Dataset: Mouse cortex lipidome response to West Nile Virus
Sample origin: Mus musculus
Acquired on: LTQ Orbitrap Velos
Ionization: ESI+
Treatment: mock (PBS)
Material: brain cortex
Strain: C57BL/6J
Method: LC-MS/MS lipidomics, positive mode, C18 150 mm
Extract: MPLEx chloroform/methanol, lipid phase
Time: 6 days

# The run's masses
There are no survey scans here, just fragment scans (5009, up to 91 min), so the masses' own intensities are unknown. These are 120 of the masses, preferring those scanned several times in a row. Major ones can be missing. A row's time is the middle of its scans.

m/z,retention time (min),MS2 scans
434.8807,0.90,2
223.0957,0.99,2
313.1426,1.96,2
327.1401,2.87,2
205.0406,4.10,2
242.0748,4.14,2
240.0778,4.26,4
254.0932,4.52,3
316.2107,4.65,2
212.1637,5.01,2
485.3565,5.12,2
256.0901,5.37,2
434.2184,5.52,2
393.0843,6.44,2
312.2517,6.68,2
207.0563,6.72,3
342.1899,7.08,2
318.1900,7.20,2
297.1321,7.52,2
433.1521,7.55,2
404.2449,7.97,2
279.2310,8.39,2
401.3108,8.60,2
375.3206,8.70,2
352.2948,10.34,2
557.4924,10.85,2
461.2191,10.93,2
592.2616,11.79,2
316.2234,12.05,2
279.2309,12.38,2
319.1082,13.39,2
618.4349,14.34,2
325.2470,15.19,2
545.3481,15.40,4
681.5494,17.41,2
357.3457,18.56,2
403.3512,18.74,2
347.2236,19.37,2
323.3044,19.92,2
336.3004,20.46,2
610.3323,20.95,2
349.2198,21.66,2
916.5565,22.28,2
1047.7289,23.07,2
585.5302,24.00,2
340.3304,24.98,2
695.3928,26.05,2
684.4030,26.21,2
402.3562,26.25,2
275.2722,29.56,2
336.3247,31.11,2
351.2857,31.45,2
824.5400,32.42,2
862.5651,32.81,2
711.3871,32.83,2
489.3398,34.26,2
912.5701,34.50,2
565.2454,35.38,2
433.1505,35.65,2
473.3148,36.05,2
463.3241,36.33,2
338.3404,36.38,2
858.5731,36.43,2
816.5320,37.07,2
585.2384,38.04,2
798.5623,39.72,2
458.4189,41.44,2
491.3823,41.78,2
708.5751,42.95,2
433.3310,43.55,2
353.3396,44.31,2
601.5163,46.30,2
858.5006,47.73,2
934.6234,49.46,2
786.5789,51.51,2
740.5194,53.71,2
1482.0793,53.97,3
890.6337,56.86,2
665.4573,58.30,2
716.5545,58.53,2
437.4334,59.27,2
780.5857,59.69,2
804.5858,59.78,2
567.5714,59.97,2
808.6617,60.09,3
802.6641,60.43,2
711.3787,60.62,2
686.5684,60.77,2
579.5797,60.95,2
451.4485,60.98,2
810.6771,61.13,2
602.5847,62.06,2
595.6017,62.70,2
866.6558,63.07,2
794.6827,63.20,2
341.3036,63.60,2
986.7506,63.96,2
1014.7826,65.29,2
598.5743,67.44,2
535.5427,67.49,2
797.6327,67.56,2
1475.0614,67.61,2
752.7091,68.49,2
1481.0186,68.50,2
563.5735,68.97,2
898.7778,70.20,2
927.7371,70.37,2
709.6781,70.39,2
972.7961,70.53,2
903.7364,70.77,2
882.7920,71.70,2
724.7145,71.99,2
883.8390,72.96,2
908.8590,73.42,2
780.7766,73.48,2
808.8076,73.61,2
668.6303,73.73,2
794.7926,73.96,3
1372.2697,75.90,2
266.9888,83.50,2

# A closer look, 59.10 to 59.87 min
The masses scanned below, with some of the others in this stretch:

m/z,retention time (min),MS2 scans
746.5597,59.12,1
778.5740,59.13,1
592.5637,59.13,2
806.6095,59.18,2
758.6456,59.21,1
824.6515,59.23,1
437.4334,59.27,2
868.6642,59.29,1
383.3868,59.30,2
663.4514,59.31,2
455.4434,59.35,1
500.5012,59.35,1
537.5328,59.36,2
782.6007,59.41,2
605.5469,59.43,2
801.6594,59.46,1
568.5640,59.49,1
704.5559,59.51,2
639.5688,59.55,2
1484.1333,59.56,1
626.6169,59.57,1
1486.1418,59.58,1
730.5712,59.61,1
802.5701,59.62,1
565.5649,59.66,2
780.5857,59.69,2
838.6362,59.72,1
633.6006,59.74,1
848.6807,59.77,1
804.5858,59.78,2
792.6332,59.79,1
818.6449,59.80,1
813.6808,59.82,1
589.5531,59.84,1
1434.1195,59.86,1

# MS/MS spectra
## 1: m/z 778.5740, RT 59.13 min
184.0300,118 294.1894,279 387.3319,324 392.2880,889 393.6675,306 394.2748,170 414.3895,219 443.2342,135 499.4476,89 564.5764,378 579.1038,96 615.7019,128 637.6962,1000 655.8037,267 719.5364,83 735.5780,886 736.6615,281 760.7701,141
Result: Best ion formula, uncertain: C45H81NO7P+. A better scan would help confirm this. Much of the strong signal is not assigned to this ion.

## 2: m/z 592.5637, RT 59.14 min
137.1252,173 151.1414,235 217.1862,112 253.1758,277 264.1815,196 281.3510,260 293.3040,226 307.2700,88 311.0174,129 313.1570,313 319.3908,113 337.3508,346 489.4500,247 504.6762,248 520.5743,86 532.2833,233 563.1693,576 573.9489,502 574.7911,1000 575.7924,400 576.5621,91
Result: The ion is C38H74NO3+. A better scan would help confirm this. Much of the strong signal is not assigned to this ion.

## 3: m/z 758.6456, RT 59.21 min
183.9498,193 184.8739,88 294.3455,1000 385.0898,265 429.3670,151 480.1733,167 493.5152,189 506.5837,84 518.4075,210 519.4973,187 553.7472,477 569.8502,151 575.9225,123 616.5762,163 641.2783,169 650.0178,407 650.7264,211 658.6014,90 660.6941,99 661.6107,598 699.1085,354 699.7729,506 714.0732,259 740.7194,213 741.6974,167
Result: Best ion formula, uncertain: C44H88NO8+. A better scan would help confirm this.

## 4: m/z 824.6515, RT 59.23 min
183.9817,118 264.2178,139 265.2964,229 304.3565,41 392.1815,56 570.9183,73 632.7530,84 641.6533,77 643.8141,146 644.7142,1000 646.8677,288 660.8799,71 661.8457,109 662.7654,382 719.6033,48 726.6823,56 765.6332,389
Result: Best ion formula, uncertain: C48H91NO7P+. A better scan would help confirm this.

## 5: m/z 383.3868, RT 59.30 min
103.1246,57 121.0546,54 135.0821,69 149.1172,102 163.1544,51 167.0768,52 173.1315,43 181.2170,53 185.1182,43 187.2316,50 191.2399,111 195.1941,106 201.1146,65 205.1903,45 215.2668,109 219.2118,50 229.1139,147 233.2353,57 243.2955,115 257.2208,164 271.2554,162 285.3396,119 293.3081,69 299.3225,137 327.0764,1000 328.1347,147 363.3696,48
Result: Best ion formula, uncertain: C25H51O2+. A better scan would help confirm this. Much of the strong signal is not assigned to this ion.

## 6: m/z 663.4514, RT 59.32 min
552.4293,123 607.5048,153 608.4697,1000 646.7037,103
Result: The ion is C42H64O4P+. A better scan would help confirm this. Much of the strong signal is not assigned to this ion.

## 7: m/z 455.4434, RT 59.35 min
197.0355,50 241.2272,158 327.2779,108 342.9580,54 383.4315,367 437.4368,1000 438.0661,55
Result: Best ion formula, uncertain: C29H59O3+.

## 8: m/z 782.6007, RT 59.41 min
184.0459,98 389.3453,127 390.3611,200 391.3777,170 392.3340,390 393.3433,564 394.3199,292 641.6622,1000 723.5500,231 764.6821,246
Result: Best ion formula, uncertain: C45H85NO7P+. A better scan would help confirm this. Much of the strong signal is not assigned to this ion.

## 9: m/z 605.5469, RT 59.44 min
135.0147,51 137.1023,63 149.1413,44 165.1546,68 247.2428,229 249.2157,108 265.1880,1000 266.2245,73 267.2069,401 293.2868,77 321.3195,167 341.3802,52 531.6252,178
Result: The ion is C39H73O4+. A better scan would help confirm this.

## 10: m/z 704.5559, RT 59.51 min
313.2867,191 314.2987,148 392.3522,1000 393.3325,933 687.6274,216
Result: The ion is C39H79NO7P+.

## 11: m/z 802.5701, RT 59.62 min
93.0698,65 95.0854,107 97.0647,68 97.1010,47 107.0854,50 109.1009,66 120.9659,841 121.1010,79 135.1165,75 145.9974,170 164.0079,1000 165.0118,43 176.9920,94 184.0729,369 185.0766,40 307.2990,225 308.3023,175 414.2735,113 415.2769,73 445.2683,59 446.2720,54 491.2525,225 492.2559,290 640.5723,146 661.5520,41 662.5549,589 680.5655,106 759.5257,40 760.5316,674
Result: Best ion formula, uncertain: C45H82NNaO7P+. A better scan would help confirm this.

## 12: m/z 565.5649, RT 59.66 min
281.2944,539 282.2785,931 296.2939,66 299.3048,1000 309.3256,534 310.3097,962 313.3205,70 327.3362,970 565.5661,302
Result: Likely N-[2-(hexadecanoylamino)ethyl]octadecanamide, CCCCCCCCCCCCCCCCCC(=O)NCCNC(=O)CCCCCCCCCCCCCCC or a close isomer (C36H72N2O2, [M+H]+). Confidence 0.72.
Assigned peaks: 565.5661 = C36H73N2O2+ (precursor) | 327.3362 = C20H43N2O+ | 313.3205 = C19H41N2O+ | 310.3097 = C20H40NO+ | 309.3256 = C20H41N2+ | 299.3048 = C18H39N2O+ | 296.2939 = C19H38NO+ | 282.2785 = C18H36NO+ | 281.2944 = C18H37N2+

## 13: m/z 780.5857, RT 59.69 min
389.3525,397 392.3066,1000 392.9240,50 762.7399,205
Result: Probably PE 40:3, C45H84NO8P, as [M+H-H2O]+. Confidence 0.80.

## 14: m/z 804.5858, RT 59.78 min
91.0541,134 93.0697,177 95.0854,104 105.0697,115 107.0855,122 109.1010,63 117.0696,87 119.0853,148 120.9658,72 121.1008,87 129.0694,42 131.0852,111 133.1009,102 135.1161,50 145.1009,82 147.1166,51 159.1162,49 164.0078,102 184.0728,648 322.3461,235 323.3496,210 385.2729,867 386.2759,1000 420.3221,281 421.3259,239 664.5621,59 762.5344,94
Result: The ion is C47H83NO7P+. Confidence 1.00.
Assigned peaks: 420.3221 = C22H47NO4P+ | 385.2729 = C25H37O3+ | 322.3461 = C22H44N+ | 184.0728 = C5H15NO4P+ | 159.1162 = C12H15+ | 147.1166 = C11H15+ | 145.1009 = C11H13+ | 135.1161 = C10H15+ | 133.1009 = C10H13+ | 131.0852 = C10H11+ | 129.0694 = C10H9+ | 121.1008 = C9H13+ | 119.0853 = C9H11+ | 117.0696 = C9H9+ | 109.1010 = C8H13+ | 107.0855 = C8H11+ | 105.0697 = C8H9+ | 95.0854 = C7H11+ | 93.0697 = C7H9+ | 91.0541 = C7H7+

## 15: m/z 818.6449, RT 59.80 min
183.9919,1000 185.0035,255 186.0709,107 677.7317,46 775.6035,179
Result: The ion is C47H89NNaO8+. This ion alone may not settle the call.

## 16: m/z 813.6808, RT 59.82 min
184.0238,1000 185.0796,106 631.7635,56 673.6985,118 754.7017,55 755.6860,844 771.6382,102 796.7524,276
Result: Best ion formula, uncertain: C47H94N2O6P+. A better scan would help confirm this.

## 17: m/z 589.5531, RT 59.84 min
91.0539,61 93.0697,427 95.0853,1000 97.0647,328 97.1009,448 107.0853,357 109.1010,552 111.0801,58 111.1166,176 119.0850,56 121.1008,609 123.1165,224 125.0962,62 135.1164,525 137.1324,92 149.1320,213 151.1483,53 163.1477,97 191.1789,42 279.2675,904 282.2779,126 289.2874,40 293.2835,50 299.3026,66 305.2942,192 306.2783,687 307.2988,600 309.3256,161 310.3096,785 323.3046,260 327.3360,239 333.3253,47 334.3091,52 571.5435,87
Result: Best ion formula, uncertain: C39H73O3+. Confidence 0.59.
Assigned peaks: 571.5435 = C39H71O2+ (loss of H2O) | 307.2988 = C21H39O+ | 293.2835 = C20H37O+ | 289.2874 = C21H37+ | 279.2675 = C19H35O+ | 191.1789 = C14H23+ | 163.1477 = C12H19+ | 151.1483 = C11H19+ | 149.1320 = C11H17+ | 137.1324 = C10H17+ | 135.1164 = C10H15+ | 125.0962 = C8H13O+ | 123.1165 = C9H15+ | 121.1008 = C9H13+ | 119.0850 = C9H11+ | 111.1166 = C8H15+ | 111.0801 = C7H11O+ | 109.1010 = C8H13+ | 107.0853 = C8H11+ | 97.1009 = C7H13+ | 97.0647 = C6H9O+ | 95.0853 = C7H11+ | 93.0697 = C7H9+ | 91.0539 = C7H7+

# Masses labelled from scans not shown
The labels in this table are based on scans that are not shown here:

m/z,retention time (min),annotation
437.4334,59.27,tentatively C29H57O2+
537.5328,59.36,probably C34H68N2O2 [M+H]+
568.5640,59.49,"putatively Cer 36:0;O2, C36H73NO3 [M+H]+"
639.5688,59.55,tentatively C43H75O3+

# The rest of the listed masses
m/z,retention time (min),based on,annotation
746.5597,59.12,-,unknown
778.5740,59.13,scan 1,tentatively C45H81NO7P+ (the spectrum may be mixed)
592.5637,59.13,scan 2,probably C38H74NO3+ (the spectrum may be mixed)
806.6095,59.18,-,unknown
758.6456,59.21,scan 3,tentatively C44H88NO8+
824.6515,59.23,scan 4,tentatively C48H91NO7P+
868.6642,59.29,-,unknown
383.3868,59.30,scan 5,tentatively C25H51O2+ (the spectrum may be mixed)
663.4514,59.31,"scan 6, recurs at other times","probably C42H64O4P+ (the spectrum may be mixed) (perhaps background, or a peak's tail)"
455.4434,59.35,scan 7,tentatively C29H59O3+
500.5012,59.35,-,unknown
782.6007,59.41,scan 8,tentatively C45H85NO7P+ (the spectrum may be mixed)
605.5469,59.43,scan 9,probably C39H73O4+
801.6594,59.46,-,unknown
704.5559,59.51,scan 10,probably C39H79NO7P+
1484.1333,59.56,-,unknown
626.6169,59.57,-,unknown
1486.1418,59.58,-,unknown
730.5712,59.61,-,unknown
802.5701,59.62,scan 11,tentatively C45H82NNaO7P+
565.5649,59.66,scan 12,"likely N-[2-(hexadecanoylamino)ethyl]octadecanamide or an isomer, C36H72N2O2 [M+H]+, usually a lab contaminant"
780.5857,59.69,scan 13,"likely PE 40:3, C45H84NO8P [M+H-H2O]+"
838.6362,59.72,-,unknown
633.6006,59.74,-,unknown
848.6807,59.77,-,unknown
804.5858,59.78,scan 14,C47H83NO7P+
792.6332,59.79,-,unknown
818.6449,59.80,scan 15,probably C47H89NNaO8+
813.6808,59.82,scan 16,tentatively C47H94N2O6P+
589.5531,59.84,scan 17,tentatively C39H73O3+
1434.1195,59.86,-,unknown